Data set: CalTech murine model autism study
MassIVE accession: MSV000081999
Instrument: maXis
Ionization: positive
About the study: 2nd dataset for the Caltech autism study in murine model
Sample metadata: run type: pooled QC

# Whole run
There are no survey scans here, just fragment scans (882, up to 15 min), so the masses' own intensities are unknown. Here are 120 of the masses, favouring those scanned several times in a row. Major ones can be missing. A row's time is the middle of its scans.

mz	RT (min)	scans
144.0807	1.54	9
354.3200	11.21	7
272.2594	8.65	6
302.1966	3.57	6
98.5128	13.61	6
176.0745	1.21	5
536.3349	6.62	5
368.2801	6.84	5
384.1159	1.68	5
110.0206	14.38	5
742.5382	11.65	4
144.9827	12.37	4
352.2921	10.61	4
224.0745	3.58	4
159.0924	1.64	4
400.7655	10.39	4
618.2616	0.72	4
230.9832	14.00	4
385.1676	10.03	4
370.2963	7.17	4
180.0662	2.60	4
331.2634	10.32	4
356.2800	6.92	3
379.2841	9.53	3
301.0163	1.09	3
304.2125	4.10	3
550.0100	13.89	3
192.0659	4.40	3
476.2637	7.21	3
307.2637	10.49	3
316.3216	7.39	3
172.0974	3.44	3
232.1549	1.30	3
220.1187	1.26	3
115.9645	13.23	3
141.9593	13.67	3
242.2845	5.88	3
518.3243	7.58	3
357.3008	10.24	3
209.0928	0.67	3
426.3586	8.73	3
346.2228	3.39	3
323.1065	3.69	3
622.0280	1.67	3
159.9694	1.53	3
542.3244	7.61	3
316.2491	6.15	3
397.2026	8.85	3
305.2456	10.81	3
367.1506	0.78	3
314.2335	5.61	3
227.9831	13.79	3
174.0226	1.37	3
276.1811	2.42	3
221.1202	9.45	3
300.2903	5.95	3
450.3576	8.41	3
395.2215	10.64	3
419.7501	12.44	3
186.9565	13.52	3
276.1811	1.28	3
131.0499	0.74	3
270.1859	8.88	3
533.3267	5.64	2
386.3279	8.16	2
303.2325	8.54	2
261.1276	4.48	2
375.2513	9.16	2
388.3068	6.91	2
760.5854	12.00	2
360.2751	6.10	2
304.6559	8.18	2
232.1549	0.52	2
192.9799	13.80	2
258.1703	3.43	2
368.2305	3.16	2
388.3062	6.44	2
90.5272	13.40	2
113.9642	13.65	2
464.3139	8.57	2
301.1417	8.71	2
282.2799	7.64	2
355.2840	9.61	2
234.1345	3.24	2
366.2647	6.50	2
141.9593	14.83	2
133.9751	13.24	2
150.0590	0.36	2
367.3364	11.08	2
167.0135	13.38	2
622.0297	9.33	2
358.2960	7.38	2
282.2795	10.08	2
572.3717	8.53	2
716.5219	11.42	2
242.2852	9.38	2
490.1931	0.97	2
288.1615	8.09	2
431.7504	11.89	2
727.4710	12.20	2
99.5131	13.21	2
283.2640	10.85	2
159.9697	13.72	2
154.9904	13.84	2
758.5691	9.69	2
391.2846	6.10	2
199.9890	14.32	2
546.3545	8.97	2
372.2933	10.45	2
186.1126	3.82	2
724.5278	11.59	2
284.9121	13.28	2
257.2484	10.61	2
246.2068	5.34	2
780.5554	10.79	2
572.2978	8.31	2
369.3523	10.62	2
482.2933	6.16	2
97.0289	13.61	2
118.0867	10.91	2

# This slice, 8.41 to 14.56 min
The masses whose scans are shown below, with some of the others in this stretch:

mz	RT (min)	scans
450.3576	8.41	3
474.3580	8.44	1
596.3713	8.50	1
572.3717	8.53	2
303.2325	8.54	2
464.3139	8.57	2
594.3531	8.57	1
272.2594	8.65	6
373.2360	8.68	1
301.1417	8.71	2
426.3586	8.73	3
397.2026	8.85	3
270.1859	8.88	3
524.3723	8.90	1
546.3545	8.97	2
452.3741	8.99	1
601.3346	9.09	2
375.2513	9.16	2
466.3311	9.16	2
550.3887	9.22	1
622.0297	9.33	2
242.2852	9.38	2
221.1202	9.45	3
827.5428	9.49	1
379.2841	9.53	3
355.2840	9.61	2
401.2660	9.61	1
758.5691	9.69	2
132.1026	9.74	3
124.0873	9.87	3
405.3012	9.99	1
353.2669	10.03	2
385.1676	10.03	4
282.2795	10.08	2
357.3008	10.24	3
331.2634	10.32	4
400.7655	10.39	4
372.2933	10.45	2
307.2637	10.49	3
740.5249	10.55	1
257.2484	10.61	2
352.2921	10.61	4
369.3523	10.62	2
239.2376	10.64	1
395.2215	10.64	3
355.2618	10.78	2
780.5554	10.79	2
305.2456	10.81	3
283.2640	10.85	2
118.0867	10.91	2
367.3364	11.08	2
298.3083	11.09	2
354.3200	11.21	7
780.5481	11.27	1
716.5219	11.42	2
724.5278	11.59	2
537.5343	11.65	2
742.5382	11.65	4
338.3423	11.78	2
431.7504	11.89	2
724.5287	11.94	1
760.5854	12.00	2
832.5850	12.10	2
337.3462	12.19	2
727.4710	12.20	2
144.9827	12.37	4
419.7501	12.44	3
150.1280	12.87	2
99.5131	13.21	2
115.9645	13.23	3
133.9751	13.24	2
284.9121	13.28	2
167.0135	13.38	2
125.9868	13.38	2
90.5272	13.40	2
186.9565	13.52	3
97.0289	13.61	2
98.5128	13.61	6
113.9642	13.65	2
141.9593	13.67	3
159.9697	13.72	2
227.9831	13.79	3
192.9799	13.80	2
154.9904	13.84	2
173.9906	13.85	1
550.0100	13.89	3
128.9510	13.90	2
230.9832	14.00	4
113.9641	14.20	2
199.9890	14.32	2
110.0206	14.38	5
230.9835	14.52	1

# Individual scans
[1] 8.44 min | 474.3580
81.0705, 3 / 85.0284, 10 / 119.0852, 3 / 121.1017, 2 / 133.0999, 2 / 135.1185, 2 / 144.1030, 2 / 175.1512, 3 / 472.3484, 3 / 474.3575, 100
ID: Composition C29H48NO4+; not identified further.
Peak formulas, by exact mass: 81.0705 = C6H9+ | 85.0284 = C4H5O2+ | 119.0852 = C9H11+ | 121.1017 = C9H13+ | 135.1185 = C10H15+ | 144.1030 = C7H14NO2+ | 474.3575 = C29H48NO4+ precursor

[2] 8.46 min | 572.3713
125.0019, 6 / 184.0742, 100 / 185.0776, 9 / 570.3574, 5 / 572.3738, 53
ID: Lipid: LPC 22:4 (C30H54NO7P, [M+H]+).
Peak formulas, by exact mass: 184.0742 = C5H15NO4P+ | 572.3738 = C30H55NO7P+ precursor

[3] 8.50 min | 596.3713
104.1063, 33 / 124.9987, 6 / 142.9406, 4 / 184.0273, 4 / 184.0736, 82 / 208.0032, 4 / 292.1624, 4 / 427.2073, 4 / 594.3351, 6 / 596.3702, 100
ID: lysophosphatidylcholine; LPC 24:6; C32H54NO7P; [M+H]+.
Peak formulas, by exact mass: 184.0736 = C5H15NO4P+ | 596.3702 = C32H55NO7P+ precursor

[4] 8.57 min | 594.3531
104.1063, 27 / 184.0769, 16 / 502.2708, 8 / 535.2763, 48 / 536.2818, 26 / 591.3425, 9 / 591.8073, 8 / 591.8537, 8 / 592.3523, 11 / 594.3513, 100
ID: Comes out with scan 2, and the two masses fit one molecule, C30H54NO7P, as [M+H]+ there and [M+Na]+ here. Going by this scan only: No annotation.

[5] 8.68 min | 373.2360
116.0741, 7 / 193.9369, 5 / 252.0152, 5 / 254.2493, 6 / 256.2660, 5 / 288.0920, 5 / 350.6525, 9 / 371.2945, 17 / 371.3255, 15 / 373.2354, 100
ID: Not annotated.

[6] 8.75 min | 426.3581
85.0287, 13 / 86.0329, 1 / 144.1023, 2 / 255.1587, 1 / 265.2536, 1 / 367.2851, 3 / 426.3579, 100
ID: acylcarnitine; CAR 18:1; C25H47NO4; [M+H]+. The chain is known only by its carbons and double bonds.
Peak formulas, by exact mass: 85.0287 = C4H5O2+ | 144.1023 = C7H14NO2+ | 265.2536 = C18H33O+ loss of C7H15NO3 | 367.2851 = C22H39O4+ loss of C3H9N | 426.3579 = C25H48NO4+ precursor

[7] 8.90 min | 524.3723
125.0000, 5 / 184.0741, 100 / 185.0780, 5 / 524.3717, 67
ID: Composition C26H55NO7P+; not identified further.
Peak formulas, by exact mass: 125.0000 = C2H6O4P+ | 184.0741 = C5H15NO4P+ | 524.3717 = C26H55NO7P+ precursor

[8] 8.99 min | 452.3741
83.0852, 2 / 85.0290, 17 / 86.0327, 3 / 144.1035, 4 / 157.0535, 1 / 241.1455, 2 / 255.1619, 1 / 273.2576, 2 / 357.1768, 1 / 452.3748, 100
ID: Fragments are those of a acylcarnitine. Mass fits CAR 20:2, C27H49NO4, as [M+H]+. Double-bond position and branching are not determined.
Peak formulas, by exact mass: 83.0852 = C6H11+ | 85.0290 = C4H5O2+ | 144.1035 = C7H14NO2+ | 241.1455 = C13H21O4+ | 273.2576 = C20H33+ loss of C7H17NO4 | 452.3748 = C27H50NO4+ precursor

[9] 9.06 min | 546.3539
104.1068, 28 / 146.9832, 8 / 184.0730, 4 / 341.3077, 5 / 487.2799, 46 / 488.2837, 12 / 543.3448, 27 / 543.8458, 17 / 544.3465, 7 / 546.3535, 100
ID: Probably LPC 18:0, C26H54NO7P, as [M+Na]+.
Peak formulas, by exact mass: 104.1068 = C5H14NO+ | 146.9832 = C2H5NaO4P+ | 341.3077 = C21H41O3+ | 487.2799 = C23H45NaO7P+ loss of C3H9N | 546.3535 = C26H54NNaO7P+ precursor

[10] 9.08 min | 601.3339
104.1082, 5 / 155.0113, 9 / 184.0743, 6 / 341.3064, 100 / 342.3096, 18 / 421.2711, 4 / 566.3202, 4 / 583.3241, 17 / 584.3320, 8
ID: Lipid LPI 18:0 (C27H53O12P, [M+H]+); chains and positions are not fixed.
Peak formulas, by exact mass: 155.0113 = C3H8O5P+ | 341.3064 = C21H41O3+ | 421.2711 = C21H42O6P+ loss of C6H12O6 | 583.3241 = C27H52O11P+ loss of H2O

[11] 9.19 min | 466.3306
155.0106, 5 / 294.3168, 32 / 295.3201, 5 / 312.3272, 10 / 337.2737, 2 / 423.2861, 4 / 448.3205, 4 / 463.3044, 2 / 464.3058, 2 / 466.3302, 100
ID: Ion C23H49NO6P+, likely [M+H]+ of C23H48NO6P; structure open.
Peak formulas, by exact mass: 155.0106 = C3H8O5P+ | 294.3168 = C20H40N+ loss of C3H9O6P | 312.3272 = C20H42NO+ loss of C3H7O5P | 337.2737 = C21H37O3+ | 448.3205 = C23H47NO5P+ loss of H2O | 466.3302 = C23H49NO6P+ precursor
Ranked candidates for C23H48NO6P [M+H]+: CCCCCCCCC=CCCCCCCCCNCCOP(=O)(O)OCC(O)CO (in silico) 0.09 | something else 0.91

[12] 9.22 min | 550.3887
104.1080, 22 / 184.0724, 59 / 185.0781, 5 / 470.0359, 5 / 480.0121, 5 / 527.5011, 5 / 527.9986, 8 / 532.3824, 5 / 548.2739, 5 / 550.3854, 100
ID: Fragments with one fitting formula: 104.1080 C5H14NO+. Possible markers: 104.1080 (choline).

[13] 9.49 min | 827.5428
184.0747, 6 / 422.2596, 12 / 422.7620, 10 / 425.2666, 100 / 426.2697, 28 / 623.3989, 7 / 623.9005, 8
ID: Composition C50H76NaO8+; not identified further.
Peak formulas, by exact mass: 422.2596 = C29H35NaO+• | 425.2666 = C25H38NaO4+ | 623.3989 = C38H55O7+

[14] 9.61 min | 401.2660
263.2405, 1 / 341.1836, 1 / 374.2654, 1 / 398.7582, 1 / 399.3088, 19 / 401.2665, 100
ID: Ion formula probably C23H38NaO4+. Another ion of the same compound would help confirm this.

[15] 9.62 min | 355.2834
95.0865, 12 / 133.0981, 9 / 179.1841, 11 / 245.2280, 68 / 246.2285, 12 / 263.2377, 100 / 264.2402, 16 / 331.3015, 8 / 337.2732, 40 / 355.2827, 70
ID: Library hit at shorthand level: MG 18:2 | C21H38O4 | [M+H]+.
Peak formulas, by exact mass: 95.0865 = C7H11+ | 245.2280 = C18H29+ | 263.2377 = C18H31O+ loss of C3H8O3 | 355.2827 = C21H39O4+ precursor

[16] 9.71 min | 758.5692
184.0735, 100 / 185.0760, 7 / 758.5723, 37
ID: A weak lead: PC 34:2, C42H80NO8P, [M+H]+.
Peak formulas, by exact mass: 184.0735 = C5H15NO4P+ | 758.5723 = C42H81NO8P+ precursor

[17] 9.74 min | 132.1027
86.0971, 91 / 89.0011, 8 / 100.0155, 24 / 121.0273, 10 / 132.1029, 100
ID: Ion C6H14NO2+, likely [M+H]+ of C6H13NO2; structure open. Class: Carboxylic acids and derivatives.
Peak formulas, by exact mass: 86.0971 = C5H12N+ loss of CH2O2 | 132.1029 = C6H14NO2+ precursor
Ranked candidates for C6H13NO2 [M+H]+: Leucine, CC(C)CC(N)C(=O)O 0.27 | Isoleucine, CCC(C)C(N)C(=O)O 0.05 | something else 0.68

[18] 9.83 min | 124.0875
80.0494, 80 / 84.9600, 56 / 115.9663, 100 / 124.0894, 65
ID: Ion C6H10N3+, likely [M+H]+ of C6H9N3; structure open.

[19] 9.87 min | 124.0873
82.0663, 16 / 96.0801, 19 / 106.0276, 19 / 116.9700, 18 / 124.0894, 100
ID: Ion C6H10N3+, likely [M+H]+ of C6H9N3; structure open.

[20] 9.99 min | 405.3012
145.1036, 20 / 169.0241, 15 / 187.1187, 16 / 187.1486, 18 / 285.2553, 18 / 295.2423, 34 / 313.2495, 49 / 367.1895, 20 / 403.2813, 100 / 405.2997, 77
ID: Composition C25H41O4+; not identified further. This scan alone may not settle the call.

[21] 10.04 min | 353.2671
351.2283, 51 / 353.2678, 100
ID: Ion formula probably C19H38NaO4+. Another ion of the same compound would help confirm this.

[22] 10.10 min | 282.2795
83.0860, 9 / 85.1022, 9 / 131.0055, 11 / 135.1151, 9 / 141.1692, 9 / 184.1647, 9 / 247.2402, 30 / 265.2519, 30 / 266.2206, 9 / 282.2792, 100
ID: Composition C18H36NO+; not identified further.

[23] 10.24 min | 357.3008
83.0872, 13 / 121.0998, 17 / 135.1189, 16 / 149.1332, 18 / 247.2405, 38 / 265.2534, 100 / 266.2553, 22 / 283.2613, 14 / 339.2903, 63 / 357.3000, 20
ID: Composition C21H41O4+; not identified further. This scan alone may not settle the call.
Peak formulas, by exact mass: 149.1332 = C11H17+ | 265.2534 = C18H33O+ loss of C3H8O3 | 339.2903 = C21H39O3+ loss of H2O | 357.3000 = C21H41O4+ precursor

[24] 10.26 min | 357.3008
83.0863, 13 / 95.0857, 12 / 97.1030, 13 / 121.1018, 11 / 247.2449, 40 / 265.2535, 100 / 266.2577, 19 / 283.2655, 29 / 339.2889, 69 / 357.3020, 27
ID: Composition C21H41O4+; not identified further. This scan alone may not settle the call.
Peak formulas, by exact mass: 83.0863 = C6H11+ | 95.0857 = C7H11+ | 121.1018 = C9H13+ | 265.2535 = C18H33O+ loss of C3H8O3 | 283.2655 = C18H35O2+ loss of C3H6O2 | 357.3020 = C21H41O4+ precursor

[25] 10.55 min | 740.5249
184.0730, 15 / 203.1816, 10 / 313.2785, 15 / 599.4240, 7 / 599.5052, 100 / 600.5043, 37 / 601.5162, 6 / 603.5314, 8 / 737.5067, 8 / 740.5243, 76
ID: Composition C41H75NO8P+; not identified further.
Peak formulas, by exact mass: 313.2785 = C22H35N+• | 599.5052 = C39H67O4+ loss of C2H8NO4P | 600.5043 = C38H66NO4+ loss of C3H9O4P | 740.5243 = C41H75NO8P+ precursor

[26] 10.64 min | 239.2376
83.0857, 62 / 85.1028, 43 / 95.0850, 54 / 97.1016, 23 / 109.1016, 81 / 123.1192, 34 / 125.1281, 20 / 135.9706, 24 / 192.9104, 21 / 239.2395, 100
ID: Ion C16H31O+, likely [M+H]+ of C16H30O; structure open.

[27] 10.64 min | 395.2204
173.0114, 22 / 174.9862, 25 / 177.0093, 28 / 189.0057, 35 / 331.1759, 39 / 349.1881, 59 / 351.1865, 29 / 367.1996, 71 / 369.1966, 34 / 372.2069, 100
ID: Probably not a sample metabolite as such: iron adduct ion, FeC17H38N3O2Na+.

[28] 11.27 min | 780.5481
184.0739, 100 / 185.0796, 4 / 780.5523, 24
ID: Ion formula probably C42H80NNaO8P+. Class: Glycerophospholipids. Another ion of the same compound would help confirm this.

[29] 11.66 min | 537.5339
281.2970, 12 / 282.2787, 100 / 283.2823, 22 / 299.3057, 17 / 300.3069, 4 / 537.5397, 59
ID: Ion formula probably C34H69N2O2+. This scan alone may not settle the call.

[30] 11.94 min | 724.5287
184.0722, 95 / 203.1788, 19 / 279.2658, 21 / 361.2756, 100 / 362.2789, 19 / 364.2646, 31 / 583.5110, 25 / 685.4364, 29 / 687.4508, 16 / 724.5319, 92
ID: Composition C41H75NO7P+; not identified further.

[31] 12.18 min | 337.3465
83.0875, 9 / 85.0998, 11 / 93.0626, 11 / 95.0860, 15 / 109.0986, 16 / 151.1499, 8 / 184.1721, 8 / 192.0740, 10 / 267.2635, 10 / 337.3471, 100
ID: Fragments with one fitting formula: 95.0860 C7H11+.

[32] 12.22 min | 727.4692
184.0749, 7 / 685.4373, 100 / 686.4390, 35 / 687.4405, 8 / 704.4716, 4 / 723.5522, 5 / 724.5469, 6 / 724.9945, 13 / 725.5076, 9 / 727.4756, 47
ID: Composition C38H73KO8P+; not identified further. Another ion of the same compound would help confirm this. Some main peaks are unassigned, so the spectrum may be mixed.

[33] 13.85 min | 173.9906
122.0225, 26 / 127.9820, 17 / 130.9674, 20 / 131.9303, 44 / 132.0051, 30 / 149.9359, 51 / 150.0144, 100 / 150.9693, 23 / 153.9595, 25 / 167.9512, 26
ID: Reads as inorganic or metal-containing ion.

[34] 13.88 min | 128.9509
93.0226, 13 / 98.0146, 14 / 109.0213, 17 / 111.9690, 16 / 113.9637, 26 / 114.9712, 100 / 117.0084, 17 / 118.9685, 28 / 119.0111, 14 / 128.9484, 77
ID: Reads as inorganic or metal-containing ion.

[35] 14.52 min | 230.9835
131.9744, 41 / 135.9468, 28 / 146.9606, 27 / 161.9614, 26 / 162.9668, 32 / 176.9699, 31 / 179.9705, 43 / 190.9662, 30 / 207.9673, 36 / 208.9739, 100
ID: Reads as inorganic or metal-containing ion.

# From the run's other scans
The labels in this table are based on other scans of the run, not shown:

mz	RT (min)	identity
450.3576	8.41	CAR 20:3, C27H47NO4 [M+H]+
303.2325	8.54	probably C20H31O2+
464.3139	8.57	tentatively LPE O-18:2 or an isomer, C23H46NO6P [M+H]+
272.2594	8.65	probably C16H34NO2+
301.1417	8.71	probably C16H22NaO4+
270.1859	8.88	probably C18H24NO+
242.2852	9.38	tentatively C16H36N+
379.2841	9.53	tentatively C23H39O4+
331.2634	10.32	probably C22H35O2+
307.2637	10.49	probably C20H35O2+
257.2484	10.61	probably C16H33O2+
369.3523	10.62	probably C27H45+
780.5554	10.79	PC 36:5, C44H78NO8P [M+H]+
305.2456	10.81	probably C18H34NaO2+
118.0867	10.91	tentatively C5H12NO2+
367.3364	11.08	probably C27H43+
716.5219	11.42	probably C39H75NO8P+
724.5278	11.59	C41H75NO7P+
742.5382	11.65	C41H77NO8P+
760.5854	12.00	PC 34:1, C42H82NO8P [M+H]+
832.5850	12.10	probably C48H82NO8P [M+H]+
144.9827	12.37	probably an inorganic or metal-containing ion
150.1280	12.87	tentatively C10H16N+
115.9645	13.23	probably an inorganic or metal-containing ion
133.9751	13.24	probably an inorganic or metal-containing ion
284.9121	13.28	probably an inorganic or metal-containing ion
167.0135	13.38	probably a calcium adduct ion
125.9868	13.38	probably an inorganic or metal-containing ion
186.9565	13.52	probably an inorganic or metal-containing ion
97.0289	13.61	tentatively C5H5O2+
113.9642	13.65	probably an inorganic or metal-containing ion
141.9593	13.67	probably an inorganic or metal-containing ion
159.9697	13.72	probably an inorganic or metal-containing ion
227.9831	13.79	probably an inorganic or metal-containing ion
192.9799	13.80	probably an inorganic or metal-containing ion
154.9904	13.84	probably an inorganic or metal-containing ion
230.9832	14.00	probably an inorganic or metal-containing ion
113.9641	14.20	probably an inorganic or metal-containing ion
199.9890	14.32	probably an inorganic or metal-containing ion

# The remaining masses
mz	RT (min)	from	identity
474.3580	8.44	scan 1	C29H48NO4+
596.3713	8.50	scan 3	LPC 24:6, C32H54NO7P [M+H]+
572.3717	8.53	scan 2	LPC 22:4, C30H54NO7P [M+H]+
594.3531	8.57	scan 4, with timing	probably [M+Na]+ of the molecule that gives 572.3717 (LPC 22:4)
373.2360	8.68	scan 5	no label
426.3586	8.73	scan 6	CAR 18:1, C25H47NO4 [M+H]+
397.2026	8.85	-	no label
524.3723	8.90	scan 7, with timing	probably [M+H]+ of the molecule that gives 546.3545 (likely LPC 18:0)
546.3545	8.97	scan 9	likely LPC 18:0, C26H54NO7P [M+Na]+
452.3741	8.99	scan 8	CAR 20:2, C27H49NO4 [M+H]+
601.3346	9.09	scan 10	LPI 18:0, C27H53O12P [M+H]+
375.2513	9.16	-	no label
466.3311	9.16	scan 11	probably C23H48NO6P [M+H]+
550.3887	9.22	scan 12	no label
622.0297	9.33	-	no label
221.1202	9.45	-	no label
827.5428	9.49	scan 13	C50H76NaO8+
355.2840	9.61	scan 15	putatively MG 18:2, C21H38O4 [M+H]+
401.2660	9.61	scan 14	tentatively C23H38NaO4+
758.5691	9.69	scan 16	tentatively PC 34:2, C42H80NO8P [M+H]+
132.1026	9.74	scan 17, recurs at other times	probably C6H13NO2 [M+H]+ (perhaps background, or a peak's tail)
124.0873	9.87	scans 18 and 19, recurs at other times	probably C6H9N3 [M+H]+ (perhaps background, or a peak's tail)
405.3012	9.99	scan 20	probably C25H41O4+
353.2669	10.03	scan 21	tentatively C19H38NaO4+
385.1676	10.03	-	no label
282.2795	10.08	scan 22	probably C18H36NO+
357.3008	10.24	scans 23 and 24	probably C21H41O4+
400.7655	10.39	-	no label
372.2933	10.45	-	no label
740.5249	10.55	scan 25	C41H75NO8P+
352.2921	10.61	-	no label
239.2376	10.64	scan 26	probably C16H30O [M+H]+
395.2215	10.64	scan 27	probably an iron adduct ion
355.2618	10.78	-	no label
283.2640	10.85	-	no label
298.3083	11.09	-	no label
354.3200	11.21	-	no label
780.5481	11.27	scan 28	tentatively C42H80NNaO8P+
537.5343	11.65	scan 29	tentatively C34H69N2O2+
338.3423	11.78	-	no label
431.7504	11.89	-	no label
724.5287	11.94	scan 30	probably C41H75NO7P+
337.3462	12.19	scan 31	no label
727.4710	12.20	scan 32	probably C38H73KO8P+ (the spectrum may be mixed)
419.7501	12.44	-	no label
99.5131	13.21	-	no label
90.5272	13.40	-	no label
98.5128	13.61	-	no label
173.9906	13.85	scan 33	probably an inorganic or metal-containing ion
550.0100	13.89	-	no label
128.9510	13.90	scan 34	probably an inorganic or metal-containing ion
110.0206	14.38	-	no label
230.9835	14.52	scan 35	probably an inorganic or metal-containing ion

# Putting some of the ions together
- At 8.53 min, 2 masses probably come from one molecule, LPC 22:4 (C30H54NO7P): 572.3717 [M+H]+ and 594.3531 [M+Na]+.
- At 8.97 min, 2 masses probably come from one molecule, likely LPC 18:0 (C26H54NO7P): 546.3545 [M+Na]+ and 524.3723 [M+H]+.